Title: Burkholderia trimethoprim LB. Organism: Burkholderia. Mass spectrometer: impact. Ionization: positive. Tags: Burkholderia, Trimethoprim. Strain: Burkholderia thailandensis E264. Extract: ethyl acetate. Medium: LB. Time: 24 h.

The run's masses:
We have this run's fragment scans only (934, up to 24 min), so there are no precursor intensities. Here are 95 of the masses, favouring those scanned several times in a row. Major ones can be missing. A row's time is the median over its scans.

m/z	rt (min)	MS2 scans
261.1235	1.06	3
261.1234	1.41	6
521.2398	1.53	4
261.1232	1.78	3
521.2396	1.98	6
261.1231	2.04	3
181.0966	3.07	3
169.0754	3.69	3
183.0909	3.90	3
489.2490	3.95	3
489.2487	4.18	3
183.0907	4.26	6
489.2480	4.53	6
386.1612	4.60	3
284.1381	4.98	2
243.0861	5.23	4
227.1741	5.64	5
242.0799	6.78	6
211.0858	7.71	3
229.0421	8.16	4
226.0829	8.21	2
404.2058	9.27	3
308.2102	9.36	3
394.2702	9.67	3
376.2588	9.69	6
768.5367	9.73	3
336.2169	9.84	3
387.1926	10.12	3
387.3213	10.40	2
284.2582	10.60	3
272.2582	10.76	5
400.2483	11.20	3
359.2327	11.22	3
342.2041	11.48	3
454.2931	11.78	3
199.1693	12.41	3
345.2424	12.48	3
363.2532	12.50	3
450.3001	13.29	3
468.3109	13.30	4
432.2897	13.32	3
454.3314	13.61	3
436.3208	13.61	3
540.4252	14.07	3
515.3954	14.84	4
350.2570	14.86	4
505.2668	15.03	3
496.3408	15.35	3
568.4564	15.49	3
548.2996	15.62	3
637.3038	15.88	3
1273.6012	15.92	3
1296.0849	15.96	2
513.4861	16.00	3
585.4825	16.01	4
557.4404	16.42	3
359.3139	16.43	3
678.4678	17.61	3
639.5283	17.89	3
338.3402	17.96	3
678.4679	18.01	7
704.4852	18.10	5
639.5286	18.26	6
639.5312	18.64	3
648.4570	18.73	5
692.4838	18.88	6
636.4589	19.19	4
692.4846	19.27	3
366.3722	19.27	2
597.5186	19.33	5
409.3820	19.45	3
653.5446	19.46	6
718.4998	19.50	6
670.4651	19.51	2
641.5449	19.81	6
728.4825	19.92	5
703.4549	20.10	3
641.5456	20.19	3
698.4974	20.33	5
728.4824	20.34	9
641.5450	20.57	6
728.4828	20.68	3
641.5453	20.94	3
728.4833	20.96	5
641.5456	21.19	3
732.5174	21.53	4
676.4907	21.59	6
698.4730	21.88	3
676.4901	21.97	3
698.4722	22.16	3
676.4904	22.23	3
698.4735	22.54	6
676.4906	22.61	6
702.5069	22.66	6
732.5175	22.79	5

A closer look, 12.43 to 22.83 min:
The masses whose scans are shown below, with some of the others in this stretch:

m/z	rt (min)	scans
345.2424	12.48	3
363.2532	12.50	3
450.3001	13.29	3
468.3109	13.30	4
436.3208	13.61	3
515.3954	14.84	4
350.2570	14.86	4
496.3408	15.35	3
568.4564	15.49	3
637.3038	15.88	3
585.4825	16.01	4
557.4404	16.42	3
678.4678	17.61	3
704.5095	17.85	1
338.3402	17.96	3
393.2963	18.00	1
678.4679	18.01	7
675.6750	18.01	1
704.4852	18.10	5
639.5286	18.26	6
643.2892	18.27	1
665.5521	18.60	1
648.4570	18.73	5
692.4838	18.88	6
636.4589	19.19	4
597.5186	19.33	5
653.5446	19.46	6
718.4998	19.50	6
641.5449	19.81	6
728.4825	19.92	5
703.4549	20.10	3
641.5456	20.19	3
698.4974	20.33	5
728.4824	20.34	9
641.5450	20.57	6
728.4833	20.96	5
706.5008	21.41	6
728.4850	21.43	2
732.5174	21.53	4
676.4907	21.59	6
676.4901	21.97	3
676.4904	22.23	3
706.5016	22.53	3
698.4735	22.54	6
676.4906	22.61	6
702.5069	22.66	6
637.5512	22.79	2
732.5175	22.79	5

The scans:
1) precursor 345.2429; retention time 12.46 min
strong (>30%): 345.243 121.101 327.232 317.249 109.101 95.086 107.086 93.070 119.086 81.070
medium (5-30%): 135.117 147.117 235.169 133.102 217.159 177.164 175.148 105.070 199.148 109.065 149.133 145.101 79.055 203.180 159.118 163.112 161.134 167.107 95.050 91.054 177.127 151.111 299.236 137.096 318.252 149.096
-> Level 3: related to the [M+H-H2O]+ ion of Agatholal, C=C1CCC2C(C)(C=O)CCCC2(C)C1CCC(C)=CCO, with +C2H2O2 (+58.0055 Da). Ion formula C22H33O3+. The scaffold is a hypothesis.

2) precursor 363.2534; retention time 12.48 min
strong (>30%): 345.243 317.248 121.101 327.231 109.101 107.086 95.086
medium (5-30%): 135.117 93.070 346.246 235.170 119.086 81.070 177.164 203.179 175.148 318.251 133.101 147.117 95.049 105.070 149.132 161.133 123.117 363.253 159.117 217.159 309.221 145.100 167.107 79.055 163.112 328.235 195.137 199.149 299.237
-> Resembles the [M+H]+ spectrum of copalic acid (C=C1CCC2C(C)(C)CCCC2(C)C1CCC(C)=CC(=O)O, m/z 305.2475); the precursor differs by +C2H2O2. Likely C22H34O4, observed as [M+H]+. The formula is firmer than the structure.

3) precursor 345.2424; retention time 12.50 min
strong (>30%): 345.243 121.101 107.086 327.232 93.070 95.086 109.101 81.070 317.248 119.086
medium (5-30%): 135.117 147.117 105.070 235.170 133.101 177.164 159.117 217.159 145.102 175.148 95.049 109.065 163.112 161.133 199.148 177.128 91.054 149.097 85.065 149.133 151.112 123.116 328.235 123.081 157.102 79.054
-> Appears at about the same time as scan 2, and the two masses fit one molecule, C22H34O4, as [M+H]+ there and [M+H-H2O]+ here. So this ion is probably C22H33O3+.

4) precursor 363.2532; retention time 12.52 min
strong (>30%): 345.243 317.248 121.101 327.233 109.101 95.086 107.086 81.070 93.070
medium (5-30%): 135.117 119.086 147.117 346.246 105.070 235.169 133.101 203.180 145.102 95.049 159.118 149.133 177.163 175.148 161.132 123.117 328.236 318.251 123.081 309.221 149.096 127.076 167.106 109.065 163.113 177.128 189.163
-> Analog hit: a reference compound | C=C1CCC2C(C)(C(=O)O)CCCC2(C)C1CCC(=CCO)CO | [M+H-H2O]+ | delta +44.0262 | +C2H4O. That gives C22H35O4+. The link is tentative.

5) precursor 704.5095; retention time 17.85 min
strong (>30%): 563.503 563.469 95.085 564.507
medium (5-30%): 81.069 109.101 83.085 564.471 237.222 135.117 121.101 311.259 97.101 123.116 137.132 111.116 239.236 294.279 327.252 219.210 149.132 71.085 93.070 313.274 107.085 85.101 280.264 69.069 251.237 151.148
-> Formula candidates: C41H70NO8+, score 0.20. Low-mass fragments fit 137.132 C10H17+, 121.101 C9H13+, 111.116 C8H15+, 97.101 C7H13+, 83.085 C6H11+.

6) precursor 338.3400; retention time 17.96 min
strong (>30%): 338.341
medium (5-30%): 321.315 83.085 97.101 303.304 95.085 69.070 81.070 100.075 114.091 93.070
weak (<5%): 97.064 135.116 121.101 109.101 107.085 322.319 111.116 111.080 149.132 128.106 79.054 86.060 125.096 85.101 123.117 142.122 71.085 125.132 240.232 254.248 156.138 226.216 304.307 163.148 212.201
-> C22H43NO, seen as [M+H]+: FA 22:1 amide.

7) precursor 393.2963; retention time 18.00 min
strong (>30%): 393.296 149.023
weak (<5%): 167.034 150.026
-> Likely formula C22H42O4 ([M+Na]+, ion C22H42NaO4+).

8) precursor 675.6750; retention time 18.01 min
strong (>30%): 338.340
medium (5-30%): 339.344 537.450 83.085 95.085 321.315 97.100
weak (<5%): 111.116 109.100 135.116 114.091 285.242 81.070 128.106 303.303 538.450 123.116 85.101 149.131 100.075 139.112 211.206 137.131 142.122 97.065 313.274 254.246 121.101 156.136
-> Comes out with scan 6, and the two masses fit one molecule, C22H43NO, as [M+H]+ there and [2M+H]+ here. That would make the ion C44H87N2O2+.

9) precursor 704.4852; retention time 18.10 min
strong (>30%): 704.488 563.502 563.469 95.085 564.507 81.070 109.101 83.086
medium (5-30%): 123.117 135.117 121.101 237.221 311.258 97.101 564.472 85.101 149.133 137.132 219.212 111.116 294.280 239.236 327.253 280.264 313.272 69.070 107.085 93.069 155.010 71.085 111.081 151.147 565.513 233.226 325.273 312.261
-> Likely formula C37H70NO9P ([M+H]+, ion C37H71NO9P+). (p = 0.80) Likely class: Glycerophospholipids.

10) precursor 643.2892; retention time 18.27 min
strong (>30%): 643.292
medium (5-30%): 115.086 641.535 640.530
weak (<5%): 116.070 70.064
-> Low-mass fragments fit 116.070 C5H10NO2+, 115.086 C5H11N2O+, 70.064 C4H8N+.

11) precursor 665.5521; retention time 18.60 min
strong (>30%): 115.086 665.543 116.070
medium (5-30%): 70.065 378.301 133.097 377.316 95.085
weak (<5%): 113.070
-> Low-mass fragments fit 116.070 C5H10NO2+, 115.086 C5H11N2O+, 70.065 C4H8N+.

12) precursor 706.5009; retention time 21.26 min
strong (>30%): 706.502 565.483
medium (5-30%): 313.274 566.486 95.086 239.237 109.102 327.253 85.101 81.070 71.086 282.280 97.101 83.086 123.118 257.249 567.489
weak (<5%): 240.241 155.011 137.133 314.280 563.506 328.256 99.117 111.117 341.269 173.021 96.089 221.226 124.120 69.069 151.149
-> [M+H]+ of C37H72NO9P; a weak lead is CCCCCCCCCCCCCCCC(=O)NCCOP(=O)(O)OCC(COC(=O)CCCCC)OC(=O)CCCCCCCCC or something close to it. (p = 0.52)

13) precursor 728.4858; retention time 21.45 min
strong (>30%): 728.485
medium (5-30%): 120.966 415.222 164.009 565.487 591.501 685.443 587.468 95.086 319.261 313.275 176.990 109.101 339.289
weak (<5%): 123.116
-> Best ion formula, uncertain: C37H72NNaO9P+. (p = 0.59)

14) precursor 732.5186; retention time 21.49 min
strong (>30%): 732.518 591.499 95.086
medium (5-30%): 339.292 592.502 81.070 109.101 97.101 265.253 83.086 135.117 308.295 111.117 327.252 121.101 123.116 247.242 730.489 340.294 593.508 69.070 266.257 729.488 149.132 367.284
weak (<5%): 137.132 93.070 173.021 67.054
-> Fragments: 591.499 C37H67O5+, 95.086 C7H11+. Likely formula C39H74NO9P ([M+H]+, ion C39H75NO9P+). (p = 0.92)

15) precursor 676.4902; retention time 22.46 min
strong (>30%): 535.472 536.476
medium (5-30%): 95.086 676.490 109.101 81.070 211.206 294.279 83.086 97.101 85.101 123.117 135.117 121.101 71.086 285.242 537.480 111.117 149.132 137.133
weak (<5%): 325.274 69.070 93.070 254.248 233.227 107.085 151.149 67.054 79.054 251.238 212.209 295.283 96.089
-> Fragments: 535.472 C34H63O4+, 294.279 C19H36NO+, 211.206 C14H27O+, 109.101 C8H13+, 95.086 C7H11+, 81.070 C6H9+. Level 3: PE 31:1 | C36H70NO8P | [M+H]+.

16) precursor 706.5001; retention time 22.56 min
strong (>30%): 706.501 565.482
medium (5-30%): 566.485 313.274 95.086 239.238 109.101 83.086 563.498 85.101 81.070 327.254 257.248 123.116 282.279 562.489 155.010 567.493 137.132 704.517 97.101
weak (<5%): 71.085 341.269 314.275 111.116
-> Assigned product ions: 565.482 C35H65O5+, 313.274 C19H37O3+, 239.238 C16H31O+, 109.101 C8H13+, 95.086 C7H11+, 83.086 C6H11+. [M+H]+ of C37H72NO9P; a weak lead is CCCCCCCCCCCCCCCC(=O)NCCOP(=O)(O)OCC(COC(=O)CCCCC)OC(=O)CCCCCCCCC or something close to it. (p = 0.52)

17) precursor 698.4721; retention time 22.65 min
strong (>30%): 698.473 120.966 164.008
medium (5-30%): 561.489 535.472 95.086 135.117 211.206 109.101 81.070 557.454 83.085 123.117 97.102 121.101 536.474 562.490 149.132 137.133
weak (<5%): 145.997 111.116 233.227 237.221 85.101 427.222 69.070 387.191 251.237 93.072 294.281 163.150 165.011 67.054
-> Appears at about the same time as scan 15, and together they fit one molecule, C36H70NO8P, as [M+H]+ there and [M+Na]+ here. The ion is then C36H70NNaO8P+.

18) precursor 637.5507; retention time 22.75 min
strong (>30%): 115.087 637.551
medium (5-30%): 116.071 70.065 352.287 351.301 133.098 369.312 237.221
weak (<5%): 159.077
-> Peaks explained: 116.071 C5H10NO2+, 115.087 C5H11N2O+. Likely formula C38H72N2O5 ([M+H]+, ion C38H73N2O5+). (p = 0.93).
Chance of each structure for C38H72N2O5 [M+H]+: CCCCCCCCC=CCCCCCCCC(=O)OC(CCCCCCC)CCCCCCC(=O)NC(CCCN)C(=O)O, p=0.12 | CCCCCCC=CCCCCCCCC(=O)OC(CCCCCCCC)CCCCCCCC(=O)NC(CCCN)C(=O)O, p=0.04 | CCCCCCCCC=CCCCCCCCC(=O)OC(CCCCCCCCCCCC)CC(=O)NC(CCCN)C(=O)O (in silico), p=0.04 | CCCCCCCCC=CCCCCCCCCCC(=O)OC(CCCCCC)CCCCCC(=O)NC(CCCN)C(=O)O, p=0.03 | something else, p=0.77

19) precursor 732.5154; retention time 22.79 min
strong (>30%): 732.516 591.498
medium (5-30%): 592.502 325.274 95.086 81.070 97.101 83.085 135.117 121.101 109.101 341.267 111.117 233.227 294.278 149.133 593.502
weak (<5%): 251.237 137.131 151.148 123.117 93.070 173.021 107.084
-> Likely formula C39H74NO9P ([M+H]+, ion C39H75NO9P+). (p = 0.93)

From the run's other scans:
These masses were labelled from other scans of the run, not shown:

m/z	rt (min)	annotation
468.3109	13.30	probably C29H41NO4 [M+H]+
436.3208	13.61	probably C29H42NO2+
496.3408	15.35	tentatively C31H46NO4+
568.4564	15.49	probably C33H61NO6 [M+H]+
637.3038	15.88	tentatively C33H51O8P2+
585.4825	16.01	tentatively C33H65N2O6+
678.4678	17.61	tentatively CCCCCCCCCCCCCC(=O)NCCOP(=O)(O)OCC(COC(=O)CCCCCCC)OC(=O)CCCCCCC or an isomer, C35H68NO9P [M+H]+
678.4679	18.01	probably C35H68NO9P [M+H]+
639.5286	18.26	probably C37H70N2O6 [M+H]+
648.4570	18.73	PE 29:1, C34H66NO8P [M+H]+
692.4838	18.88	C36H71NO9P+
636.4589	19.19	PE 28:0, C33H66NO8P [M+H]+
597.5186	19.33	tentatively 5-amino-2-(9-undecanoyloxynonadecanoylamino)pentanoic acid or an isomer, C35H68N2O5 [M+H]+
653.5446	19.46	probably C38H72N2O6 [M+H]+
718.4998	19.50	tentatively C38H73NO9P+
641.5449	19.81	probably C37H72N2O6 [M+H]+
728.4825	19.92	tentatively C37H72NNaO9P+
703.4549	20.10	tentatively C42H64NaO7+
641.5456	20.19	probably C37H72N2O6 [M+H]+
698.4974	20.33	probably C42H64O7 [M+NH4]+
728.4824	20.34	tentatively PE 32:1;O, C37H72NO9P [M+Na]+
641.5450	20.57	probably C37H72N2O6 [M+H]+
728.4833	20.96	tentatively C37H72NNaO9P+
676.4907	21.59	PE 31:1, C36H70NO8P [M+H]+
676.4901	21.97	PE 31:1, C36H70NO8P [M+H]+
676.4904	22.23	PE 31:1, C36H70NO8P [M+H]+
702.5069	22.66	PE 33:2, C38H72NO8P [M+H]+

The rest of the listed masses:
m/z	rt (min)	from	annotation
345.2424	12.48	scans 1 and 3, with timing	probably [M+H-H2O]+ of the molecule that gives 363.2532 (C22H34O4)
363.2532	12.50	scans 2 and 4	probably C22H34O4 [M+H]+
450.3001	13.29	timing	probably [M+H-H2O]+ of the molecule that gives 468.3109 (C29H41NO4)
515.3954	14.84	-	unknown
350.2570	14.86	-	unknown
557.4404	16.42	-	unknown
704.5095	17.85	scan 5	unknown
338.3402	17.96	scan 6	putatively FA 22:1 amide, C22H43NO [M+H]+, usually a lab contaminant
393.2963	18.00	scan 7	probably C22H42O4 [M+Na]+
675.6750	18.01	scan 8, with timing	probably [2M+H]+ of the molecule that gives 338.3402 (putatively FA 22:1 amide), usually a lab contaminant
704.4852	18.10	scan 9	probably C37H70NO9P [M+H]+
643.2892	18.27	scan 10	unknown
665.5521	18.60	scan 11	unknown
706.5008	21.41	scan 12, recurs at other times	tentatively CCCCCCCCCCCCCCCC(=O)NCCOP(=O)(O)OCC(COC(=O)CCCCC)OC(=O)CCCCCCCCC or an isomer, C37H72NO9P [M+H]+ (perhaps background, or a peak's tail)
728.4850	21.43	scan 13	tentatively C37H72NNaO9P+
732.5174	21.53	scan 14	probably C39H74NO9P [M+H]+
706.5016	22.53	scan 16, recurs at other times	tentatively CCCCCCCCCCCCCCCC(=O)NCCOP(=O)(O)OCC(COC(=O)CCCCC)OC(=O)CCCCCCCCC or an isomer, C37H72NO9P [M+H]+ (perhaps background, or a peak's tail)
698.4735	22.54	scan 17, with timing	probably [M+Na]+ of the molecule that gives 676.4906 (PE 31:1)
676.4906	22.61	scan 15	PE 31:1, C36H70NO8P [M+H]+
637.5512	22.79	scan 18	probably C38H72N2O5 [M+H]+
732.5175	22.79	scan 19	probably C39H74NO9P [M+H]+

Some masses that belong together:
- At 12.50 min, 2 masses probably come from one molecule, C22H34O4: 363.2532 [M+H]+ and 345.2424 [M+H-H2O]+.
- At 13.30 min, 2 masses probably come from one molecule, C29H41NO4: 468.3109 [M+H]+ and 450.3001 [M+H-H2O]+.
- At 17.96 min, 2 masses probably come from one molecule, putatively FA 22:1 amide (C22H43NO), usually a lab contaminant: 338.3402 [M+H]+ and 675.6750 [2M+H]+.
- At 22.61 min, 2 masses probably come from one molecule, PE 31:1 (C36H70NO8P): 676.4906 [M+H]+ and 698.4735 [M+Na]+.